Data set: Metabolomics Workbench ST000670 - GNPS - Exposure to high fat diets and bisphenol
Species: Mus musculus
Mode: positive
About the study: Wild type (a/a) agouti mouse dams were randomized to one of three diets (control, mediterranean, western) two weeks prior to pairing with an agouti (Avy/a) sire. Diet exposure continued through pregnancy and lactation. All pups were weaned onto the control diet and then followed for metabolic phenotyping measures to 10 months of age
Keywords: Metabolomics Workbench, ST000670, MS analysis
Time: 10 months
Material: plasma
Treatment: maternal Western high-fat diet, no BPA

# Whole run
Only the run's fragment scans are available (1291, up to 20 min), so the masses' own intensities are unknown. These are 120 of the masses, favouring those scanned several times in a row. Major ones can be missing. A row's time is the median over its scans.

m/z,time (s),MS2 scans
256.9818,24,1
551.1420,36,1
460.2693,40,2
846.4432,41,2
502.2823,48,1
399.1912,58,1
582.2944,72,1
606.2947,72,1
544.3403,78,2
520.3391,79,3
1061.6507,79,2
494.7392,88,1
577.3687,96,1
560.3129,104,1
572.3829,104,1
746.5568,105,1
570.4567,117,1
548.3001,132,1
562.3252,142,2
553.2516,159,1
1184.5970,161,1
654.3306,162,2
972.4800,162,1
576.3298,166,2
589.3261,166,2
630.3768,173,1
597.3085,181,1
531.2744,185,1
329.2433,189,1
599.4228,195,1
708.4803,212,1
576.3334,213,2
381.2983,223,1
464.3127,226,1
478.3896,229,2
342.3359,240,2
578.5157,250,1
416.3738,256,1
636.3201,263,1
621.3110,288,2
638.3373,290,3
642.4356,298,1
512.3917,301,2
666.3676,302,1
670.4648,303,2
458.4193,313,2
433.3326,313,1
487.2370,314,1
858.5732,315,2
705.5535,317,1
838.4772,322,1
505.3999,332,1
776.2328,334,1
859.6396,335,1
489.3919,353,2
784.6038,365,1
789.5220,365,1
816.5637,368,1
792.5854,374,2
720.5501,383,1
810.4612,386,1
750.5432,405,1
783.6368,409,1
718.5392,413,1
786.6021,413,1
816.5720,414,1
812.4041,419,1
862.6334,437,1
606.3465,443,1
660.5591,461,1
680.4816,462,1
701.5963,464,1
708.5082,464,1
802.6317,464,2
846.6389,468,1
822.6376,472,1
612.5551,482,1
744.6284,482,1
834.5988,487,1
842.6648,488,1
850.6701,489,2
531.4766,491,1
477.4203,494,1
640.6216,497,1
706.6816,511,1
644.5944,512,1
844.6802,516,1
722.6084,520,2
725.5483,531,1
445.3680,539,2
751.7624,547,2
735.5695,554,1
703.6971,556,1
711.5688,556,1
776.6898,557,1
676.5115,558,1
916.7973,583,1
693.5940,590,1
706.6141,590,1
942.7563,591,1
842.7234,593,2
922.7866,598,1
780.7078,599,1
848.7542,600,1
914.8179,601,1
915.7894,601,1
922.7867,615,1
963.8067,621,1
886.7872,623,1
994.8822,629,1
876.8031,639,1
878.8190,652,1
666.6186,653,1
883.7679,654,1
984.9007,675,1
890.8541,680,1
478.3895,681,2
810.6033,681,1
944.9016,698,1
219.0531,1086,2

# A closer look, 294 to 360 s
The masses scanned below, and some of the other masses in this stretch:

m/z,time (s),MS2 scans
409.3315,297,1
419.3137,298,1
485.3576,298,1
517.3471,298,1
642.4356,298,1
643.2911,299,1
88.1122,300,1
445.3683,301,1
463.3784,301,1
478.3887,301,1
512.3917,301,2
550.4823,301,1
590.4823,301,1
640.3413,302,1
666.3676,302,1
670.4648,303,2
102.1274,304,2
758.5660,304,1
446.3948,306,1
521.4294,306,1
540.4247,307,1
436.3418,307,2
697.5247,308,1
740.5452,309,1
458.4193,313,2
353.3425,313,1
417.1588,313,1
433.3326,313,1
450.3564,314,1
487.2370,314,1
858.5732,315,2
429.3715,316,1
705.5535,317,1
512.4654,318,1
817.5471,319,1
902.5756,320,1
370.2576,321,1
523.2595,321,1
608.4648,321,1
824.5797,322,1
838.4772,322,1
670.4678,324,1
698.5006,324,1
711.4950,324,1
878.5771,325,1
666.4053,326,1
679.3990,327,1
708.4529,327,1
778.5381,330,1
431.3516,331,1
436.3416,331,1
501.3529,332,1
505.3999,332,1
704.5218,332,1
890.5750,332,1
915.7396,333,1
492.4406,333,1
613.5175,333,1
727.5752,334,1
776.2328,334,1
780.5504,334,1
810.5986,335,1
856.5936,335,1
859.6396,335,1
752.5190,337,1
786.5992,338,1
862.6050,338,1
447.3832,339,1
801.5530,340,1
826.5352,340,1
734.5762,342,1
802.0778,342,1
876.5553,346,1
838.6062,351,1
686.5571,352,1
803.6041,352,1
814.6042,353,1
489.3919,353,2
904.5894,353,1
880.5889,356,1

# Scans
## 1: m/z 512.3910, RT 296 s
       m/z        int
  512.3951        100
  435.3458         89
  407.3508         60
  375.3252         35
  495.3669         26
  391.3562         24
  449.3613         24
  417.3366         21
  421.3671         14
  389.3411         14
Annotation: Ion C29H54NO6+, likely [M+NH4]+ of C29H50O6; structure open.
Peak formulas, by exact mass: 375.3252 C25H43O2+ loss of C4H11NO4; 389.3411 C26H45O2+ loss of C3H9NO4; 391.3562 C26H47O2+ loss of C3H7NO4; 407.3508 C26H47O3+ loss of C3H7NO3; 417.3366 C27H45O3+; 421.3671 C27H49O3+ loss of C2H5NO3; 435.3458 C27H47O4+ loss of C2H7NO2; 449.3613 C28H49O4+ loss of CH5NO2; 495.3669 C29H51O6+ loss of NH3; 512.3951 C29H54NO6+ (precursor)

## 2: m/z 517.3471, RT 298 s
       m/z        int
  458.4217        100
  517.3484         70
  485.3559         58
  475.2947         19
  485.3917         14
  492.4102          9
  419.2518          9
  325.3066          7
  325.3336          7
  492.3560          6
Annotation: Elutes with scan 1, and together they fit one molecule, C29H50O6, as [M+NH4]+ there and [M+Na]+ here. The ion is then C29H50NaO6+.

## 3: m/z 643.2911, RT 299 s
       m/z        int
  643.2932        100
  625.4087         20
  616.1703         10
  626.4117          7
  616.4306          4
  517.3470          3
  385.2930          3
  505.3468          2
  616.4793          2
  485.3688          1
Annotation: Best ion formula, uncertain: C33H50NaO7P2+. A better scan would help confirm this.

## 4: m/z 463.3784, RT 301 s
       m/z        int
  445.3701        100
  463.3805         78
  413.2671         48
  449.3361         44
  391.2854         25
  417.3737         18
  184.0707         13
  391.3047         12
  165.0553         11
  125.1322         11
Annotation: Ion C29H51O4+, likely [M+H]+ of C29H50O4; structure open.
Chance of each structure for C29H50O4 [M+H]+: Alpha-Tocospiro A, CC(=O)C1(O)C(C)=C(C)C(=O)C12CCC(C)(CCCC(C)CCCC(C)CCCC(C)C)O2 0.23; CC(=O)C12OC(C)(CCCC(C)CCCC(C)CCCC(C)C)CCC1(O)C(=O)C(C)=C2C 0.07; other 0.70
Peak formulas, by exact mass: 125.1322 C9H17+; 165.0553 C9H9O3+; 391.2854 C24H39O4+ loss of C5H12; 417.3737 C28H49O2+ loss of CH2O2; 445.3701 C29H49O3+ loss of H2O; 463.3805 C29H51O4+ (precursor)

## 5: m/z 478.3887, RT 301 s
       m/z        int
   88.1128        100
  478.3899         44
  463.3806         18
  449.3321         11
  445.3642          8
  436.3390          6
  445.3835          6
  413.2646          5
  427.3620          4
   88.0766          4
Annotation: Best ion formula, uncertain: C29H52NO4+. A better scan would help confirm this.
Peak formulas, by exact mass: 88.1128 C5H14N+; 478.3899 C29H52NO4+ (precursor)

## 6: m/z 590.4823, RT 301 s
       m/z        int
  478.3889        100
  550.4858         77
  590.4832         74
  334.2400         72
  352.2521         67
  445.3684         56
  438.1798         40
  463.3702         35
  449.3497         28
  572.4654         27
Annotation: Best ion formula, uncertain: C33H68NO5S+. A better scan would help confirm this.

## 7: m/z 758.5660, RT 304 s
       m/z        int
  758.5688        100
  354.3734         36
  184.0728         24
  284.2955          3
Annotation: Likely the lipid PC 34:2 (C42H80NO8P, [M+H]+). A better scan would help confirm this.
Peak formulas, by exact mass: 184.0728 C5H15NO4P+; 284.2955 C18H38NO+; 354.3734 C23H48NO+; 758.5688 C42H81NO8P+ (precursor)

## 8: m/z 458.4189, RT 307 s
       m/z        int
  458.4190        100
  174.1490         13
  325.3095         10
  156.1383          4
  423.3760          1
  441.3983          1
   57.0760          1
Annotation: Best ion formula, uncertain: C27H56NO4+. A better scan would help confirm this.
Peak formulas, by exact mass: 156.1383 C9H18NO+; 174.1490 C9H20NO2+; 325.3095 C21H41O2+ loss of C6H15NO2; 458.4190 C27H56NO4+ (precursor)

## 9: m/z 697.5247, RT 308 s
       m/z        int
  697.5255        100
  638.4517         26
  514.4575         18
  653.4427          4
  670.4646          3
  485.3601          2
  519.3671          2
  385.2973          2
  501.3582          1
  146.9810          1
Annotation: Lipid SM 32:1;O2 (C37H75N2O6P, [M+Na]+); chains and positions are not fixed.
Peak formulas, by exact mass: 514.4575 C32H61NNaO2+ loss of C5H14NO4P; 638.4517 C34H66NNaO6P+ loss of C3H9N; 697.5255 C37H75N2NaO6P+ (precursor)

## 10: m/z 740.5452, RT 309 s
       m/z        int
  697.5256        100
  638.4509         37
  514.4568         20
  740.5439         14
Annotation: Formula candidates: C38H79NO10P+, score 0.48; C45H74NO7+, score 0.25. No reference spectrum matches.

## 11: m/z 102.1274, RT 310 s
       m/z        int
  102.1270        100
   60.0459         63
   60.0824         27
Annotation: Best ion formula, uncertain: C6H16N+.

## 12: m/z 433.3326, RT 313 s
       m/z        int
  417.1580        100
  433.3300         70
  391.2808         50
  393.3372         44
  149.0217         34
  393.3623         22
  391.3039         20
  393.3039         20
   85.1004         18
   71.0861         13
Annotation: Composition C27H45O4+; not identified further. A better scan would help confirm this.

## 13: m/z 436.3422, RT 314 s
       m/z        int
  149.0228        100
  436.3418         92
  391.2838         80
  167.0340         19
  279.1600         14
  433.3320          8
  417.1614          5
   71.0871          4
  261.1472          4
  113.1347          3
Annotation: Ion C26H46NO4+, likely [M+NH4]+ of C26H42O4; structure open.
Peak formulas, by exact mass: 149.0228 C8H5O3+; 167.0340 C8H7O4+; 279.1600 C16H23O4+ loss of C10H23N; 391.2838 C24H39O4+ loss of C2H7N; 436.3418 C26H46NO4+ (precursor)

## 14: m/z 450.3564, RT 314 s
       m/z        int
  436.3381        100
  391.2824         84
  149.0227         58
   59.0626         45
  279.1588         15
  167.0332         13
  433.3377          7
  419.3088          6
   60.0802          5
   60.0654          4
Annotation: Precursor loses C3H9N to 391.2824. Fragments with one fitting formula: 60.0802 C3H10N+. No formula scored well. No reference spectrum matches.

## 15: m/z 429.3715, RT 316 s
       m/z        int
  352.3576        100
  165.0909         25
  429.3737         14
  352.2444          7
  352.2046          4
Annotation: Best ion formula, uncertain: C29H49O2+. A better scan would help confirm this. Some main peaks are unassigned, so the spectrum may be mixed.

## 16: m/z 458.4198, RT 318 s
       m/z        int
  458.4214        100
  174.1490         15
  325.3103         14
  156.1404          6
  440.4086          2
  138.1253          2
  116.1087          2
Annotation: Ion C27H56NO4+, likely [M+H]+ of C27H55NO4; structure open.
Chance of each structure for C27H55NO4 [M+H]+: CCCCCCCCCCCCCCCCCC(=O)OC(C)CN(CC(C)O)CC(C)O (in silico) 0.10; other 0.90
Peak formulas, by exact mass: 174.1490 C9H20NO2+; 325.3103 C21H41O2+ loss of C6H15NO2; 440.4086 C27H54NO3+ loss of H2O; 458.4214 C27H56NO4+ (precursor)

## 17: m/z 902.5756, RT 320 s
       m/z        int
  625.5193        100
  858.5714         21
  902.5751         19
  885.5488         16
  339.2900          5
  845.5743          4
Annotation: Lipid: PI 38:5 (C47H81O13P, [M+NH4]+).
Peak formulas, by exact mass: 339.2900 C21H39O3+; 885.5488 C47H82O13P+ loss of NH3; 902.5751 C47H85NO13P+ (precursor)

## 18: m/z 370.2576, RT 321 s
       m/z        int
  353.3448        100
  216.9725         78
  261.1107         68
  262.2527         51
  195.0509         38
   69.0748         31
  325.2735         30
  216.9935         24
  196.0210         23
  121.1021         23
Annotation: Fragments with one fitting formula: 121.1021 C9H13+. No formula scored well. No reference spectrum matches.

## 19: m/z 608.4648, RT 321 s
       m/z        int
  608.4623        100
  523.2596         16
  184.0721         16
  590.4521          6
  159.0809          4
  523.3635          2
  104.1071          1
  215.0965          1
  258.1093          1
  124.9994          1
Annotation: [M+H]+ of LPC 24:0, C32H66NO7P (rule-based lipid annotation).
Peak formulas, by exact mass: 104.1071 C5H14NO+; 124.9994 C2H6O4P+; 159.0809 C11H11O+; 258.1093 C8H21NO6P+; 590.4521 C32H65NO6P+ loss of H2O; 608.4623 C32H67NO7P+ (precursor)

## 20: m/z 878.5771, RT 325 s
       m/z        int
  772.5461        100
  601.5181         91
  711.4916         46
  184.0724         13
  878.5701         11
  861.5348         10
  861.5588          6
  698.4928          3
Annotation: [M+NH4]+ of PI 36:3, C45H81O13P (rule-based lipid annotation).
Peak formulas, by exact mass: 601.5181 C39H69O4+; 878.5701 C45H85NO13P+ (precursor)

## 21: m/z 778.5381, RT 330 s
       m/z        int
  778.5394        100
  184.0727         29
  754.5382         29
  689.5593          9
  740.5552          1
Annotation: Fragments are those of a phosphatidylcholine. Mass fits PC 36:6, C44H76NO8P, as [M+H]+.
Peak formulas, by exact mass: 184.0727 C5H15NO4P+; 778.5394 C44H77NO8P+ (precursor)

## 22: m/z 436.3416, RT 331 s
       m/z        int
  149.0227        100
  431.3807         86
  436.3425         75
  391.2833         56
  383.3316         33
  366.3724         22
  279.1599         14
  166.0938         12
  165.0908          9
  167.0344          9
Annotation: Best ion formula, uncertain: C26H46NO4+. Class: Benzene and substituted derivatives.
Peak formulas, by exact mass: 149.0227 C8H5O3+; 165.0908 C10H13O2+; 167.0344 C8H7O4+; 279.1599 C16H23O4+ loss of C10H23N; 391.2833 C24H39O4+ loss of C2H7N; 436.3425 C26H46NO4+ (precursor)

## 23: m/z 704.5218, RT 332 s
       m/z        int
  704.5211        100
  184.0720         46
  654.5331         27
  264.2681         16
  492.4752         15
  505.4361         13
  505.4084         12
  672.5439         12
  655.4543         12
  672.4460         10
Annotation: Level 3: PC 30:1 | C38H74NO8P | [M+H]+.
Peak formulas, by exact mass: 264.2681 C18H34N+; 492.4752 C32H62NO2+; 505.4361 C29H62O4P+ loss of C9H13NO4; 704.5211 C38H75NO8P+ (precursor)

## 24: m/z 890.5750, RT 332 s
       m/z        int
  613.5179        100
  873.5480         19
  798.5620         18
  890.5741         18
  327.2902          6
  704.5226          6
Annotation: Fragments are those of a phosphatidylinositol. Mass fits PI 37:4, C46H81O13P, as [M+NH4]+. Only the total of carbons and double bonds is known.
Peak formulas, by exact mass: 327.2902 C20H39O3+; 613.5179 C40H69O4+; 873.5480 C46H82O13P+ loss of NH3; 890.5741 C46H85NO13P+ (precursor)

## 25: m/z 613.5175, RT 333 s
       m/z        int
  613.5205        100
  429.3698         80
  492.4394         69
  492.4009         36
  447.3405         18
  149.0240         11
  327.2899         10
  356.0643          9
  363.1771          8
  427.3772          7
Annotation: Best ion formula, uncertain: C40H69O4+. A better scan would help confirm this.

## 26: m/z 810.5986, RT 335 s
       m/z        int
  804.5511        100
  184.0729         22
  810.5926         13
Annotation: Composition C46H85NO8P+; not identified further. Some main peaks are unassigned, so the spectrum may be mixed.

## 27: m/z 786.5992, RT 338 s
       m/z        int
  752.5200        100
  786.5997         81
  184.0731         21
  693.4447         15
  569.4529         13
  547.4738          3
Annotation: Best ion formula, uncertain: C44H85NO8P+. Some main peaks are unassigned, so the spectrum may be mixed.

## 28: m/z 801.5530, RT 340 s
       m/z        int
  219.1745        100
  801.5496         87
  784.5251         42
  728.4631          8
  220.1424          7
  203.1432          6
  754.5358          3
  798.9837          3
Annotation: Tentatively Irganox 3114, CC(C)(C)c1cc(Cn2c(=O)n(Cc3cc(C(C)(C)C)c(O)c(C(C)(C)C)c3)c(=O)n(Cc3cc(C(C)(C)C)c(O)c(C(C)(C)C)c3)c2=O)cc(C(C)(C)C)c1O (C48H69N3O6, [M+NH4]+).
Chance of each structure for C48H69N3O6 [M+NH4]+: Irganox 3114, CC(C)(C)c1cc(Cn2c(=O)n(Cc3cc(C(C)(C)C)c(O)c(C(C)(C)C)c3)c(=O)n(Cc3cc(C(C)(C)C)c(O)c(C(C)(C)C)c3)c2=O)cc(C(C)(C)C)c1O 0.66; other 0.34
Peak formulas, by exact mass: 203.1432 C14H19O+; 219.1745 C15H23O+; 728.4631 C44H62N3O6+ loss of C4H11N; 784.5251 C48H70N3O6+ loss of NH3; 801.5496 C48H73N4O6+ (precursor)

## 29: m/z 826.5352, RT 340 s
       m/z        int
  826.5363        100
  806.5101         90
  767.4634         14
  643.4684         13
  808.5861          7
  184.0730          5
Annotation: Composition C46H78NNaO8P+; not identified further.

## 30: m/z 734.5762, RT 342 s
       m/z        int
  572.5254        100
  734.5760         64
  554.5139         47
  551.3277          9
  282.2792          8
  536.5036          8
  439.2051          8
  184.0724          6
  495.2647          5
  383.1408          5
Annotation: Ion C40H80NO10+, likely [M+H]+ of C40H79NO10; structure open. Class: Sphingolipids.
Peak formulas, by exact mass: 282.2792 C18H36NO+; 536.5036 C34H66NO3+ loss of C6H14O7; 554.5139 C34H68NO4+ loss of C6H12O6; 572.5254 C34H70NO5+ loss of C6H10O5; 734.5760 C40H80NO10+ (precursor)

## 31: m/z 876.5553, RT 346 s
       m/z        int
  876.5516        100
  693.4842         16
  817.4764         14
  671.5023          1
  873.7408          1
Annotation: Ion C50H80NNaO8P+, likely [M+Na]+ of C50H80NO8P; structure open.
Peak formulas, by exact mass: 817.4764 C47H71NaO8P+ loss of C3H9N; 876.5516 C50H80NNaO8P+ (precursor)

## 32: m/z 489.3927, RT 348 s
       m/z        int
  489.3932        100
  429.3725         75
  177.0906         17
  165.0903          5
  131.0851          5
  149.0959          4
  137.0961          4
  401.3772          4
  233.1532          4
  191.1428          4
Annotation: Composition C31H53O4+; not identified further.
Peak formulas, by exact mass: 131.0851 C10H11+; 137.0961 C9H13O+; 149.0959 C10H13O+; 165.0903 C10H13O2+; 177.0906 C11H13O2+; 191.1428 C13H19O+; 233.1532 C15H21O2+; 401.3772 C28H49O+ loss of C3H4O3; 429.3725 C29H49O2+ loss of C2H4O2; 489.3932 C31H53O4+ (precursor)

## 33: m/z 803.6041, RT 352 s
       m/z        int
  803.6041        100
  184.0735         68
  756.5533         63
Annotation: A weak lead: SM 42:7;O2, C47H83N2O6P, [M+H]+.
Peak formulas, by exact mass: 184.0735 C5H15NO4P+; 756.5533 C45H77N2O5P+•; 803.6041 C47H84N2O6P+ (precursor)

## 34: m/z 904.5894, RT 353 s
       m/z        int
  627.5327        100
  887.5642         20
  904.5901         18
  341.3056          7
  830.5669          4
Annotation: [M+NH4]+ of PI 38:4, C47H83O13P (rule-based lipid annotation).
Peak formulas, by exact mass: 341.3056 C21H41O3+; 627.5327 C41H71O4+; 887.5642 C47H84O13P+ loss of NH3; 904.5901 C47H87NO13P+ (precursor)

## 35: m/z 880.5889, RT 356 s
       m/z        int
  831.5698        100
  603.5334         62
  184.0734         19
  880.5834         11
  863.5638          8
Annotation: Best ion formula, uncertain: C45H87NO13P+. A better scan would help confirm this.

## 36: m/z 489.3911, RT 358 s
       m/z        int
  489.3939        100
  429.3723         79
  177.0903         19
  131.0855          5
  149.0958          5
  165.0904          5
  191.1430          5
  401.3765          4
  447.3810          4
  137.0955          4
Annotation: Composition C31H53O4+; not identified further.
Peak formulas, by exact mass: 131.0855 C10H11+; 137.0955 C9H13O+; 149.0958 C10H13O+; 165.0904 C10H13O2+; 177.0903 C11H13O2+; 191.1430 C13H19O+; 401.3765 C28H49O+ loss of C3H4O3; 429.3723 C29H49O2+ loss of C2H4O2; 447.3810 C29H51O3+ loss of C2H2O; 489.3939 C31H53O4+ (precursor)

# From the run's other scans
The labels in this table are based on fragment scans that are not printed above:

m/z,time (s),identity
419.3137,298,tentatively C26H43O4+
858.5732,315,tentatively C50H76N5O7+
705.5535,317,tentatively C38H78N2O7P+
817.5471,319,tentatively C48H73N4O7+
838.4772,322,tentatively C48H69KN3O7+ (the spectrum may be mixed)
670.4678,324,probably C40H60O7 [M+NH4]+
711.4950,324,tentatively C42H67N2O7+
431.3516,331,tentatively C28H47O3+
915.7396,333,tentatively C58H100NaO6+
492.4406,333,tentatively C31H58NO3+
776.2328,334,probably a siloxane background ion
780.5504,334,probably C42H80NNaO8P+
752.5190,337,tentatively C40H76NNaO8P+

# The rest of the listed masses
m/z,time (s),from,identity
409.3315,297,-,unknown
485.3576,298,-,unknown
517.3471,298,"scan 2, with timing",probably [M+Na]+ of the molecule that gives 512.3917 (C29H50O6)
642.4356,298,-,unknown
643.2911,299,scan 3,tentatively C33H50NaO7P2+
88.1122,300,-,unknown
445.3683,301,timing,probably [M+H-H2O]+ of the molecule that gives 463.3784 (C29H50O4)
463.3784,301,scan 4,probably C29H50O4 [M+H]+
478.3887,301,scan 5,tentatively C29H52NO4+
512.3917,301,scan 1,probably C29H50O6 [M+NH4]+
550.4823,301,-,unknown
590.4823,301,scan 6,tentatively C33H68NO5S+
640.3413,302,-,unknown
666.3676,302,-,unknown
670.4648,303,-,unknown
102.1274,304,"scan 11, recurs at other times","tentatively C6H16N+ (perhaps background, or a peak's tail)"
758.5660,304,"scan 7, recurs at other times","likely PC 34:2, C42H80NO8P [M+H]+ (perhaps background, or a peak's tail)"
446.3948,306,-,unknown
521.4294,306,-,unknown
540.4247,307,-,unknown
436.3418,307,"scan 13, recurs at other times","probably C26H42O4 [M+NH4]+ (perhaps background, or a peak's tail)"
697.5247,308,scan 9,"SM 32:1;O2, C37H75N2O6P [M+Na]+"
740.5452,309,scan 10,unknown
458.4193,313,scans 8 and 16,probably C27H55NO4 [M+H]+
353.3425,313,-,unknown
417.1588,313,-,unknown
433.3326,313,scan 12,probably C27H45O4+
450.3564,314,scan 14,unknown
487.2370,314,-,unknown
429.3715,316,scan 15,tentatively C29H49O2+ (the spectrum may be mixed)
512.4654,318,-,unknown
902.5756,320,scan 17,"PI 38:5, C47H81O13P [M+NH4]+"
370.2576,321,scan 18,unknown
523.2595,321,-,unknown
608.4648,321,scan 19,"LPC 24:0, C32H66NO7P [M+H]+"
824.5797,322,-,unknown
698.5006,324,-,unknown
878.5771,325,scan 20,"PI 36:3, C45H81O13P [M+NH4]+"
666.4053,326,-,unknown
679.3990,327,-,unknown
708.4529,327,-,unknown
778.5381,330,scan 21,"PC 36:6, C44H76NO8P [M+H]+"
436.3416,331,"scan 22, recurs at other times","tentatively C26H46NO4+ (perhaps background, or a peak's tail)"
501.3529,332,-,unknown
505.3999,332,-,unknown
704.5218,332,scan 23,"PC 30:1, C38H74NO8P [M+H]+"
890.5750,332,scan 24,"PI 37:4, C46H81O13P [M+NH4]+"
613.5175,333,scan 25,tentatively C40H69O4+
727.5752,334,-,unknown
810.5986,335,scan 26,probably C46H85NO8P+ (the spectrum may be mixed)
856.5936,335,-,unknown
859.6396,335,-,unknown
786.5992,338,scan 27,tentatively C44H85NO8P+ (the spectrum may be mixed)
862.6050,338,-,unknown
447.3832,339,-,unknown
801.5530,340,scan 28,"tentatively Irganox 3114, C48H69N3O6 [M+NH4]+, usually a lab contaminant"
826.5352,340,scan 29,probably C46H78NNaO8P+
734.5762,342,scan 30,probably C40H79NO10 [M+H]+
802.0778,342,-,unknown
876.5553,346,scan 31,probably C50H80NO8P [M+Na]+
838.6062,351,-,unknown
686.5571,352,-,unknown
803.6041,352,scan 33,"tentatively SM 42:7;O2, C47H83N2O6P [M+H]+"
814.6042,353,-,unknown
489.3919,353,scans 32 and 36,C31H53O4+
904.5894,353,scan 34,"PI 38:4, C47H83O13P [M+NH4]+"
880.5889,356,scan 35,tentatively C45H87NO13P+

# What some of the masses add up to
- At 301 s, 2 masses probably come from one molecule, C29H50O4: 463.3784 [M+H]+ and 445.3683 [M+H-H2O]+.
- At 301 s, 2 masses probably come from one molecule, C29H50O6: 512.3917 [M+NH4]+ and 517.3471 [M+Na]+.